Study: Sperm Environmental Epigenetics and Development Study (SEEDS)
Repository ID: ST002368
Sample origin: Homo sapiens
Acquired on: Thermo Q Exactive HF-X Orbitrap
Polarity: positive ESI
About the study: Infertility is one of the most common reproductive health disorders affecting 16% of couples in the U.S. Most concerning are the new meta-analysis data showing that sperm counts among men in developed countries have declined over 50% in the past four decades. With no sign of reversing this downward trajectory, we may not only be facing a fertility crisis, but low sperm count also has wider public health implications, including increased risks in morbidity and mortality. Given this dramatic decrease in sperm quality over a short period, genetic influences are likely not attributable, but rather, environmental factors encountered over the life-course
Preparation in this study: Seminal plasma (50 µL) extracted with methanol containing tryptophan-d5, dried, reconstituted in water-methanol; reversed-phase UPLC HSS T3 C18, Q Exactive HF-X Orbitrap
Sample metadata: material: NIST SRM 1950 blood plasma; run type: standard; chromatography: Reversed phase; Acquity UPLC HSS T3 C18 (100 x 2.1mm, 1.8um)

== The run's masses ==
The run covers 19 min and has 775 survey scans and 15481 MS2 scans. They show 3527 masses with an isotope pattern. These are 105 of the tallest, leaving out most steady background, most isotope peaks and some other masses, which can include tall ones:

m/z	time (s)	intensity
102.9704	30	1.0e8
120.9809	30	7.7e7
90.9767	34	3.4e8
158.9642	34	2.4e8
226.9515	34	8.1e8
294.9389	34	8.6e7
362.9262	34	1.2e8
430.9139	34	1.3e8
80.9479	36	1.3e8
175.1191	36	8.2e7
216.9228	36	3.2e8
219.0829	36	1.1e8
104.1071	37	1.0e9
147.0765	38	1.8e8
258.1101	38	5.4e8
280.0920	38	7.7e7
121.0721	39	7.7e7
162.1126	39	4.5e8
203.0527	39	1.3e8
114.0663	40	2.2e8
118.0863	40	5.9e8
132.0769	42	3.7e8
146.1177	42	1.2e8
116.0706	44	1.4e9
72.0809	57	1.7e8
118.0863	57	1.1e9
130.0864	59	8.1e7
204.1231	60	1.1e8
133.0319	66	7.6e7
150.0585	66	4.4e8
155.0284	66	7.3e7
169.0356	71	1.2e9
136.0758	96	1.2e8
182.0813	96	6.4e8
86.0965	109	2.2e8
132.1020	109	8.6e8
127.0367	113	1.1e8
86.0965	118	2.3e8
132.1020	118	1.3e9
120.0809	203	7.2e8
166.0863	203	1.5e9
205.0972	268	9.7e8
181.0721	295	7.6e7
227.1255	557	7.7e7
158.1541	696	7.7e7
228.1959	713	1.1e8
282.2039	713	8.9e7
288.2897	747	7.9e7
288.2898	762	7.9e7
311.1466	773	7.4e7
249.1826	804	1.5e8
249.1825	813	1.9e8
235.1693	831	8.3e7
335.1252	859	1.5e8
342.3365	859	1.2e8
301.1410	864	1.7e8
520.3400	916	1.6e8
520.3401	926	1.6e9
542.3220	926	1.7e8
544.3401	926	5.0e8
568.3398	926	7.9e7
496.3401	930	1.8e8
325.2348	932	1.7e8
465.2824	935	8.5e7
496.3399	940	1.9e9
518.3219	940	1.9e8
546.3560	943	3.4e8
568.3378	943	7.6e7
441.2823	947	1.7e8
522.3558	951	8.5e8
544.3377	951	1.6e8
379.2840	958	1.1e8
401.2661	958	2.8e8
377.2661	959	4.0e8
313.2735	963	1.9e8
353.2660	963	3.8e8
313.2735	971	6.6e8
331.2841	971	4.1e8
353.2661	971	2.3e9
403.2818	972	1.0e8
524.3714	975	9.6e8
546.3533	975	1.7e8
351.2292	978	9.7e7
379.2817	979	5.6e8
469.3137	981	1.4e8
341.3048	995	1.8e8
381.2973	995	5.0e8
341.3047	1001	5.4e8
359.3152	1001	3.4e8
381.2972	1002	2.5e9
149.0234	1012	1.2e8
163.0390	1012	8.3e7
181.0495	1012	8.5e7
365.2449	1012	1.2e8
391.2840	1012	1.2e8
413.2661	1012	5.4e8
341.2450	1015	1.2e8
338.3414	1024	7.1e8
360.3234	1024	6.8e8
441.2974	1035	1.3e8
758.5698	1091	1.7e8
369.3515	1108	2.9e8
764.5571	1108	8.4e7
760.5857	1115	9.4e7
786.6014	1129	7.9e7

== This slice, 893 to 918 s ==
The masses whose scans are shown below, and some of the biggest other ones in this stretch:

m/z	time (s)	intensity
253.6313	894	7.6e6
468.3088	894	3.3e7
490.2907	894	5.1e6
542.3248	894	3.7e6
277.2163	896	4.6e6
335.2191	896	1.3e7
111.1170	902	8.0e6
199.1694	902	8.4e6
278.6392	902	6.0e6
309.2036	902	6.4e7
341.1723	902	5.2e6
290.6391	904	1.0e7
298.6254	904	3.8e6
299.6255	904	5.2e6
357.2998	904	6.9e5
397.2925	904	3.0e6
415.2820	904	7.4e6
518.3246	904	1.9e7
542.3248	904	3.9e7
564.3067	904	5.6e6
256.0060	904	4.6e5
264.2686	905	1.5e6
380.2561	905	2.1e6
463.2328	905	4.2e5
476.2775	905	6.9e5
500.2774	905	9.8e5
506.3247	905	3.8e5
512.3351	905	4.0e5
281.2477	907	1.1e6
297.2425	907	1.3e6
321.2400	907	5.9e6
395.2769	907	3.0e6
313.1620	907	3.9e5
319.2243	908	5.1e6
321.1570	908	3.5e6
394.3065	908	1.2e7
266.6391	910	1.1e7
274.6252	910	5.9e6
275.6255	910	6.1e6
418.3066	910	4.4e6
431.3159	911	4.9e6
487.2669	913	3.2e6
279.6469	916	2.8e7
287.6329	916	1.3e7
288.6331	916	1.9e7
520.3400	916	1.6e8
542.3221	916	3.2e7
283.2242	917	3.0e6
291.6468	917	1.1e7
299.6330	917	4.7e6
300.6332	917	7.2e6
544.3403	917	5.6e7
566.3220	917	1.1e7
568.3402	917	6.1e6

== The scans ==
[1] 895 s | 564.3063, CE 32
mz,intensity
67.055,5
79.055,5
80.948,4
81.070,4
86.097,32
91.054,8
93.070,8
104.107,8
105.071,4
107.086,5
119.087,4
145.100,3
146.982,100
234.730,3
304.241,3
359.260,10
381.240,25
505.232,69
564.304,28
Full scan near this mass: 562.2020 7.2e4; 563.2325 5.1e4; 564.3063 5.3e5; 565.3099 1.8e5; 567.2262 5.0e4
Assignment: Likely the lipid LPC 20:5 (C28H48NO7P, [M+Na]+). Confidence 0.81.
Peaks:
- 564.304: precursor
- 505.232: C25H39NaO7P+ (C3H9N lost)
- 146.982: C2H5NaO4P+
- 107.086: C8H11+
- 105.071: C8H9+
- 104.107: C5H14NO+
- 93.070: C7H9+
- 91.054: C7H7+
- 86.097: C5H12N+
- 81.070: C6H9+
- 79.055: C6H7+
- 67.055: C5H7+

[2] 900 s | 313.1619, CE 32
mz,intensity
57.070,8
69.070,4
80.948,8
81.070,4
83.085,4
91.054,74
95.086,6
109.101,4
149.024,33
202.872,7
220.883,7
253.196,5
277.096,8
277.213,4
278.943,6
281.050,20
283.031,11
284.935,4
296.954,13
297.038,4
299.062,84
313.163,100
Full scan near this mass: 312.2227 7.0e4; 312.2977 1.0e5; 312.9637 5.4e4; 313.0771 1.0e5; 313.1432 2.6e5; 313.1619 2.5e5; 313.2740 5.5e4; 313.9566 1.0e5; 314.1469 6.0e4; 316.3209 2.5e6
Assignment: By mass alone: 95.086 C7H11+, 91.054 C7H7+, 69.070 C5H9+, 57.070 C4H9+. Possible markers: 91.054 (benzyl or tropylium). No formula scored well. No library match. The spectrum may be mixed.

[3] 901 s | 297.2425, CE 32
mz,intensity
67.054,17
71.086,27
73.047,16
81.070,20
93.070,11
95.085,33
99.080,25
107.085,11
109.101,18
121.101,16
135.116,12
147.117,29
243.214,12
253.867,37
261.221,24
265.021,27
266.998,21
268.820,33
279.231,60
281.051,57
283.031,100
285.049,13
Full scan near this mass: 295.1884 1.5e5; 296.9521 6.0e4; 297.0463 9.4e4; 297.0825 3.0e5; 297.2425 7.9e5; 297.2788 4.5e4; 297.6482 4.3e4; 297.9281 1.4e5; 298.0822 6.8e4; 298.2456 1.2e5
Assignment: Best ion formula, uncertain: C18H33O3+.

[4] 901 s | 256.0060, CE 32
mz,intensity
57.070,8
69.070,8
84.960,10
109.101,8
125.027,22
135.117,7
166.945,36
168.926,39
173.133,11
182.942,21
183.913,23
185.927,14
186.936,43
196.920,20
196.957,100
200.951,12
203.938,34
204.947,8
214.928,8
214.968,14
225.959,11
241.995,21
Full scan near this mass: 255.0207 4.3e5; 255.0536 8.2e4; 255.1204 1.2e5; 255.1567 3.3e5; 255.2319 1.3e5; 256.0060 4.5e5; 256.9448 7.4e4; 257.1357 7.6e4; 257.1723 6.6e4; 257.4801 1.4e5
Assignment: Reads as inorganic or metal-containing ion. Confidence 0.80.

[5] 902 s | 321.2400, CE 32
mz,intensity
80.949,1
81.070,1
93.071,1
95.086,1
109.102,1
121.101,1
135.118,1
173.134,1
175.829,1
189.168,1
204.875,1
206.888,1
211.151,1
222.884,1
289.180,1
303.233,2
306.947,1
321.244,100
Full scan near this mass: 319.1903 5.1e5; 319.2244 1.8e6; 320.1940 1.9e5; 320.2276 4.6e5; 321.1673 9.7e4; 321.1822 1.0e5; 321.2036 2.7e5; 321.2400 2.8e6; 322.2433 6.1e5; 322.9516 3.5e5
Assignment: By mass alone: 121.101 C9H13+, 93.071 C7H9+, 81.070 C6H9+. No formula scored well. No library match.

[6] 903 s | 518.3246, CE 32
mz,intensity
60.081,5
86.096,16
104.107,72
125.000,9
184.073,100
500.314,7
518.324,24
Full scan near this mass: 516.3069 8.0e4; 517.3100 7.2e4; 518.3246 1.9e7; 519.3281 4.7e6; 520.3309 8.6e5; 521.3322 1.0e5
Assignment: [M+H]+ of LPC 18:3, C26H48NO7P (rule-based lipid annotation).
Peaks:
- 518.324: precursor
- 500.314: C26H47NO6P+ (H2O lost)
- 184.073: C5H15NO4P+
- 125.000: C2H6O4P+
- 104.107: C5H14NO+
- 86.096: C5H12N+
- 60.081: C3H10N+

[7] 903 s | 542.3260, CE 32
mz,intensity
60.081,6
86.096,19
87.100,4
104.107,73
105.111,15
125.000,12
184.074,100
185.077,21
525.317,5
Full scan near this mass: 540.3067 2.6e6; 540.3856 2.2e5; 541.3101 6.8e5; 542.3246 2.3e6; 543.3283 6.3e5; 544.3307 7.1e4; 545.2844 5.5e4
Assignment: Appears at about the same time as scan 1, and together they fit one molecule, C28H48NO7P, as [M+Na]+ there and [M+H]+ here. [M+H]+ of LPC 20:5, C28H48NO7P (rule-based lipid annotation).
Peaks:
- 184.074: C5H15NO4P+
- 125.000: C2H6O4P+
- 104.107: C5H14NO+
- 86.096: C5H12N+
- 60.081: C3H10N+

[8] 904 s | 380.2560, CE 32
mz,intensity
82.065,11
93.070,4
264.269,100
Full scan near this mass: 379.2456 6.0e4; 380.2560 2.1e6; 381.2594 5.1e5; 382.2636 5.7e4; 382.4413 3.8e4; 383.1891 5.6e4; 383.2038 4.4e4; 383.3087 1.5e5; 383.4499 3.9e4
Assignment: [M+H]+ of SPBP 18:1;O2, C18H38NO5P; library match, given at the level the spectrum supports.
Peaks:
- 93.070: C7H9+
- 82.065: C5H8N+

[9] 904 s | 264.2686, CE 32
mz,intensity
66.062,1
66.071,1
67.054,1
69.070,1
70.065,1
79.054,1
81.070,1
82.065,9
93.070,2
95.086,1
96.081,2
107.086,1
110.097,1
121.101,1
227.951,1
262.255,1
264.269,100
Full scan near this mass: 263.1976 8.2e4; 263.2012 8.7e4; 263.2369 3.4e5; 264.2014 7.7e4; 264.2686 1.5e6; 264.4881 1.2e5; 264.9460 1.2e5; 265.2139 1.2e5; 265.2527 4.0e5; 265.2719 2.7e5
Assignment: Composition C18H34N+; not identified further. Confidence 0.96.
Peaks:
- 264.269: precursor
- 121.101: C9H13+
- 110.097: C7H12N+
- 107.086: C8H11+
- 96.081: C6H10N+
- 95.086: C7H11+
- 93.070: C7H9+
- 82.065: C5H8N+
- 81.070: C6H9+
- 79.054: C6H7+
- 70.065: C4H8N+
- 69.070: C5H9+
- 67.054: C5H7+

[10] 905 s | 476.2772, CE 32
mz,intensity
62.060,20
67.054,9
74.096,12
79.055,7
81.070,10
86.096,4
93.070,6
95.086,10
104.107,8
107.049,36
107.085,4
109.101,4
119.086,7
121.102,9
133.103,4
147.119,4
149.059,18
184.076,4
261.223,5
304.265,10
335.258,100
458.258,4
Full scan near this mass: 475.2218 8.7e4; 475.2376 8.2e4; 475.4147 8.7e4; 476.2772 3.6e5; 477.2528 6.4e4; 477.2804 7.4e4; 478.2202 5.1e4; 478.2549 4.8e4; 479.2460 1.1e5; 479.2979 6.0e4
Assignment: [M+H]+ of LPE 18:3, C23H42NO7P (rule-based lipid annotation).
Peaks:
- 335.258: C21H35O3+
- 149.059: C9H9O2+
- 121.102: C9H13+
- 119.086: C9H11+
- 109.101: C8H13+
- 107.085: C8H11+
- 107.049: C7H7O+
- 95.086: C7H11+
- 93.070: C7H9+
- 81.070: C6H9+
- 79.055: C6H7+
- 74.096: C4H12N+
- 67.054: C5H7+
- 62.060: C2H8NO+

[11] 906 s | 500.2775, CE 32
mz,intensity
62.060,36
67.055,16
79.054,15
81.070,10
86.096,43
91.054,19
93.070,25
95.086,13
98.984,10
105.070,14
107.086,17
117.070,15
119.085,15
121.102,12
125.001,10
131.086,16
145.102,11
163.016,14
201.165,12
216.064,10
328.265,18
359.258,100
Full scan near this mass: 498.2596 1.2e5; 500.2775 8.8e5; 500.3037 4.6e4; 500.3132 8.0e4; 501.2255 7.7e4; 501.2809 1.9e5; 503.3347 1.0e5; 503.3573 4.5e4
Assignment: Composition C25H43NO7P+; not identified further. Confidence 1.00.
Peaks:
- 359.258: C23H35O3+
- 216.064: C5H15NO6P+
- 201.165: C15H21+
- 163.016: C5H8O4P+
- 145.102: C11H13+
- 131.086: C10H11+
- 125.001: C2H6O4P+
- 121.102: C9H13+
- 119.085: C9H11+
- 117.070: C9H9+
- 107.086: C8H11+
- 105.070: C8H9+
- 98.984: H4O4P+
- 95.086: C7H11+
- 93.070: C7H9+
- 91.054: C7H7+
- 86.096: C5H12N+
- 81.070: C6H9+
- 79.054: C6H7+
- 67.055: C5H7+
- 62.060: C2H8NO+

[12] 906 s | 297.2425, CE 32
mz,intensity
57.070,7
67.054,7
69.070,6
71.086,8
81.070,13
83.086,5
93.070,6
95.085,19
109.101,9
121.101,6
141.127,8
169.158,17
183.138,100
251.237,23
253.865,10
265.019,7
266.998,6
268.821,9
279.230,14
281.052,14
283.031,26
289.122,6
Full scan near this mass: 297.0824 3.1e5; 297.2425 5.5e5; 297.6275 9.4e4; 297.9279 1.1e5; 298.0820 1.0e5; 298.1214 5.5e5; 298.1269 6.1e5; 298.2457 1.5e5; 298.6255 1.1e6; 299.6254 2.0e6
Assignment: Composition C18H33O3+; not identified further. Confidence 1.00.
Peaks:
- 251.237: C17H31O+ (CH2O2 lost)
- 183.138: C11H19O2+
- 141.127: C9H17O+
- 121.101: C9H13+
- 109.101: C8H13+
- 95.085: C7H11+
- 93.070: C7H9+
- 83.086: C6H11+
- 81.070: C6H9+
- 71.086: C5H11+
- 69.070: C5H9+
- 67.054: C5H7+
- 57.070: C4H9+

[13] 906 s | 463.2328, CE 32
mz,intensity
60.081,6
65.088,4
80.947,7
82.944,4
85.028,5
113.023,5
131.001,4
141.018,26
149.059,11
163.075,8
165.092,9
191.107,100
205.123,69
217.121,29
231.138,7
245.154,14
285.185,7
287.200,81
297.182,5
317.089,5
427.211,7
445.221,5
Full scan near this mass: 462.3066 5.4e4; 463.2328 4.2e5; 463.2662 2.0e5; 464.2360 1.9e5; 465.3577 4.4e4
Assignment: Composition C25H35O8+; not identified further. Confidence 0.98.
Peaks:
- 427.211: C25H31O6+ (2 H2O lost)
- 287.200: C19H27O2+
- 285.185: C19H25O2+
- 245.154: C16H21O2+
- 231.138: C15H19O2+
- 205.123: C13H17O2+
- 191.107: C12H15O2+
- 165.092: C10H13O2+
- 163.075: C10H11O2+
- 149.059: C9H9O2+
- 141.018: C6H5O4+
- 113.023: C5H5O3+
- 85.028: C4H5O2+

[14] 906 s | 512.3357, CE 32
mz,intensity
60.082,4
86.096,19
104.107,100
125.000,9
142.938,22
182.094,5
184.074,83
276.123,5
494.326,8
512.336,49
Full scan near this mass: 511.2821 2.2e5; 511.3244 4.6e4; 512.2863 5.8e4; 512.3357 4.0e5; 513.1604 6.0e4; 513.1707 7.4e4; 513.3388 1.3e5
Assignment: Tentatively the lipid LPC 16:0;O (C24H50NO8P, [M+H]+). Confidence 0.97.
Peaks:
- 512.336: precursor
- 494.326: C24H49NO7P+ (H2O lost)
- 184.074: C5H15NO4P+
- 182.094: C6H17NO3P+
- 125.000: C2H6O4P+
- 104.107: C5H14NO+
- 86.096: C5H12N+
- 60.082: C3H10N+

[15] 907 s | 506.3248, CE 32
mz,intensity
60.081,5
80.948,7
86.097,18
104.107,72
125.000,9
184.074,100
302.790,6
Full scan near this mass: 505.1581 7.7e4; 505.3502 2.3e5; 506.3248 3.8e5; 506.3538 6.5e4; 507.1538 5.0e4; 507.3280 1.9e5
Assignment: Lipid: LPC 17:2 (C25H48NO7P, [M+H]+). Double-bond position and branching are not determined.
Peaks:
- 184.074: C5H15NO4P+
- 125.000: C2H6O4P+
- 104.107: C5H14NO+
- 86.097: C5H12N+
- 60.081: C3H10N+

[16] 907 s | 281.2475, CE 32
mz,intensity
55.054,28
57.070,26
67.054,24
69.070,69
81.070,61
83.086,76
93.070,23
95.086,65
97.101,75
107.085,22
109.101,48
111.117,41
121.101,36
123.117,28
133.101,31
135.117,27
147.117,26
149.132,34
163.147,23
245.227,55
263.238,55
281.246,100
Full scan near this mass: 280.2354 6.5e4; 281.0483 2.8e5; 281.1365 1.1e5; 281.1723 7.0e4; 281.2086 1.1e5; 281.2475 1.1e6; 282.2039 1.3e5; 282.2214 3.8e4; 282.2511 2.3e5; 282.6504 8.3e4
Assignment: Lipid FA 18:2 (C18H32O2, [M+H]+), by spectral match.
Peaks:
- 281.246: precursor
- 245.227: C18H29+ (2 H2O lost)
- 149.132: C11H17+
- 147.117: C11H15+
- 135.117: C10H15+
- 133.101: C10H13+
- 123.117: C9H15+
- 121.101: C9H13+
- 111.117: C8H15+
- 109.101: C8H13+
- 107.085: C8H11+
- 97.101: C7H13+
- 95.086: C7H11+
- 93.070: C7H9+
- 83.086: C6H11+
- 81.070: C6H9+
- 69.070: C5H9+
- 67.054: C5H7+
- 57.070: C4H9+

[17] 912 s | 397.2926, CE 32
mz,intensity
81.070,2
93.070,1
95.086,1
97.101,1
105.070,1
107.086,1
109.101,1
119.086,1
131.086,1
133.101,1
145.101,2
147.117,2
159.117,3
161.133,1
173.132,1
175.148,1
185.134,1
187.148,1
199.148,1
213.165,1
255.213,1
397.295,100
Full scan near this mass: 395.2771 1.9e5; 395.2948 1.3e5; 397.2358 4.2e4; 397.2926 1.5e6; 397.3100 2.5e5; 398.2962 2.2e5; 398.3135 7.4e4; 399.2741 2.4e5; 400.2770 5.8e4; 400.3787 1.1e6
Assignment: Best ion formula, uncertain: C23H41O5+. Confidence 0.79.
Peaks:
- 397.295: precursor
- 213.165: C16H21+
- 199.148: C15H19+
- 187.148: C14H19+
- 175.148: C13H19+
- 173.132: C13H17+
- 161.133: C12H17+
- 159.117: C12H15+
- 147.117: C11H15+
- 145.101: C11H13+
- 133.101: C10H13+
- 131.086: C10H11+
- 119.086: C9H11+
- 109.101: C8H13+
- 107.086: C8H11+
- 105.070: C8H9+
- 97.101: C7H13+
- 95.086: C7H11+
- 93.070: C7H9+
- 81.070: C6H9+

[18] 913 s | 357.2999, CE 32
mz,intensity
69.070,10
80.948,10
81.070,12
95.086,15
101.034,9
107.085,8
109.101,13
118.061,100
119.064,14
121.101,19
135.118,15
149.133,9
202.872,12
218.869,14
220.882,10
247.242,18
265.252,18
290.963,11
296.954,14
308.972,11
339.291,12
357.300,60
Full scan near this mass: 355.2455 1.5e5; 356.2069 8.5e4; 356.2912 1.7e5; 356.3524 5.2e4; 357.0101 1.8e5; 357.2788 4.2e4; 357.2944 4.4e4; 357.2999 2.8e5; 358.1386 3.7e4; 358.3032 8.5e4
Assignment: Composition C21H41O4+; not identified further.

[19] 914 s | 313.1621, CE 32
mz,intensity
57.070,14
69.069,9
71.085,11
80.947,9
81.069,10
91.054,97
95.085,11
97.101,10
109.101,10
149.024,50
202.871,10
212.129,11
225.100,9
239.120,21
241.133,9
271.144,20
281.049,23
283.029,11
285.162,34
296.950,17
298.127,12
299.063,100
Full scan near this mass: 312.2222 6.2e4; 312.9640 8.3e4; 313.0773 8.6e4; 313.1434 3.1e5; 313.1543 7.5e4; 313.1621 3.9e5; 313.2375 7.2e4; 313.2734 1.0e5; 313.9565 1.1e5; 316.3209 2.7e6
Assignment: By mass alone: 109.101 C8H13+, 95.085 C7H11+, 91.054 C7H7+, 81.069 C6H9+, 71.085 C5H11+, 69.069 C5H9+, 57.070 C4H9+. Possible markers: 91.054 (benzyl or tropylium). No formula scored well. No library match. The spectrum may be mixed.

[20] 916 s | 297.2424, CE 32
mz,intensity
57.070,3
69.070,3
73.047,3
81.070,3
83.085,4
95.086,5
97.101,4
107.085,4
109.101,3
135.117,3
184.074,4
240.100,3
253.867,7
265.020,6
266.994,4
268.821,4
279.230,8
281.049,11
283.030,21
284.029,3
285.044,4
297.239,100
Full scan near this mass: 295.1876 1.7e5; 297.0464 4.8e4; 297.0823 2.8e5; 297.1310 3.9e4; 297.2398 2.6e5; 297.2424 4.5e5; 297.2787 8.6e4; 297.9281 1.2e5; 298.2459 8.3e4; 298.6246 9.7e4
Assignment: By mass alone: 135.117 C10H15+, 109.101 C8H13+, 107.085 C8H11+, 97.101 C7H13+, 95.086 C7H11+, 83.085 C6H11+, 81.070 C6H9+, 69.070 C5H9+, 57.070 C4H9+. No formula scored well. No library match. The spectrum may be mixed.

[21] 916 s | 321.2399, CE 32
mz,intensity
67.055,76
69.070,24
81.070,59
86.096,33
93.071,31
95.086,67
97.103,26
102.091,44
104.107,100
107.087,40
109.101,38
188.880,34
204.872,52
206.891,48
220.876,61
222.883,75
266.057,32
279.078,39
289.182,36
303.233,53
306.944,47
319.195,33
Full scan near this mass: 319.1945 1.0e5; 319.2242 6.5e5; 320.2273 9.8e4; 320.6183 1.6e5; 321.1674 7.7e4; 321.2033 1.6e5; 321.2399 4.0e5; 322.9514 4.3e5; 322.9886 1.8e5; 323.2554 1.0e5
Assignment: By mass alone: 109.101 C8H13+, 104.107 C5H14NO+, 102.091 C5H12NO+, 95.086 C7H11+, 86.096 C5H12N+, 81.070 C6H9+, 69.070 C5H9+, 67.055 C5H7+. Possible markers: 104.107 (choline), 86.096 (leucine or isoleucine immonium). No formula scored well. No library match.

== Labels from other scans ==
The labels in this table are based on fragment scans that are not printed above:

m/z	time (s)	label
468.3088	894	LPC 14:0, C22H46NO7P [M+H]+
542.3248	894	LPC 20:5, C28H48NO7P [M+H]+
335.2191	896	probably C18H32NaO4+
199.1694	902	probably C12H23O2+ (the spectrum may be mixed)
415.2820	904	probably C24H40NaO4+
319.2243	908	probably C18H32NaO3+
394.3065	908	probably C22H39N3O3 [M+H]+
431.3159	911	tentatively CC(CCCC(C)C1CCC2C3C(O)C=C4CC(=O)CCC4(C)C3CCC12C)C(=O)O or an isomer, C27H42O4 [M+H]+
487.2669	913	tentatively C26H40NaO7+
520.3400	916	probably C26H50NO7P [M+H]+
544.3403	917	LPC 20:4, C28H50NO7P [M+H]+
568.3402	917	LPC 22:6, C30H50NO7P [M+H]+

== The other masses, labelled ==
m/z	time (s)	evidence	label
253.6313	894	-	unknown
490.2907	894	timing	probably [M+Na]+ of the molecule that gives 468.3088 (LPC 14:0)
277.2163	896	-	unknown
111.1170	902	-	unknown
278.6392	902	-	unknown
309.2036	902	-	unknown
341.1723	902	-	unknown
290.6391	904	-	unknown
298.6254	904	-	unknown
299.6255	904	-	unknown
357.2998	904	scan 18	probably C21H41O4+
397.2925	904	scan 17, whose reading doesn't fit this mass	unknown
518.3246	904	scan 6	LPC 18:3, C26H48NO7P [M+H]+
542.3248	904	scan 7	LPC 20:5, C28H48NO7P [M+H]+
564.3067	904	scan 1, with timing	probably [M+Na]+ of the molecule that gives 542.3248 (LPC 20:5)
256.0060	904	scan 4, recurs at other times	probably an inorganic or metal-containing ion (perhaps background, or a peak's tail)
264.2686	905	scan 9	C18H34N+
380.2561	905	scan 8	putatively SPBP 18:1;O2, C18H38NO5P [M+H]+
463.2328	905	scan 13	C25H35O8+
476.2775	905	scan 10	LPE 18:3, C23H42NO7P [M+H]+
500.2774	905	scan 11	C25H43NO7P+
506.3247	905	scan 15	LPC 17:2, C25H48NO7P [M+H]+
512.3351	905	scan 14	tentatively LPC 16:0;O, C24H50NO8P [M+H]+
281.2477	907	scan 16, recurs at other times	putatively FA 18:2, C18H32O2 [M+H]+ (perhaps background, or a peak's tail)
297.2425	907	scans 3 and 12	tentatively C18H33O3+
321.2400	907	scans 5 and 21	unknown
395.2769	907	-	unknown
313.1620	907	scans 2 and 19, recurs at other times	unknown (perhaps background, or a peak's tail)
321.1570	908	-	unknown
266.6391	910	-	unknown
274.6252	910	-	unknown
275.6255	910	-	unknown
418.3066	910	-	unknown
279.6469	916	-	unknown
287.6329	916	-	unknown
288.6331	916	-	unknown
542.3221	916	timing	probably [M+Na]+ of the molecule that gives 520.3400 (C26H50NO7P)
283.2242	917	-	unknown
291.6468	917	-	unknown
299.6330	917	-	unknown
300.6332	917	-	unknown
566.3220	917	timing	probably [M+Na]+ of the molecule that gives 544.3403 (LPC 20:4)

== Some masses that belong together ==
- At 894 s, 2 masses probably come from one molecule, LPC 14:0 (C22H46NO7P): 468.3088 [M+H]+ and 490.2907 [M+Na]+.
- At 904 s, 2 masses probably come from one molecule, LPC 20:5 (C28H48NO7P): 542.3248 [M+H]+ and 564.3067 [M+Na]+.
- At 916 s, 2 masses probably come from one molecule, C26H50NO7P: 520.3400 [M+H]+ and 542.3221 [M+Na]+.
- At 917 s, 2 masses probably come from one molecule, LPC 20:4 (C28H50NO7P): 544.3403 [M+H]+ and 566.3220 [M+Na]+.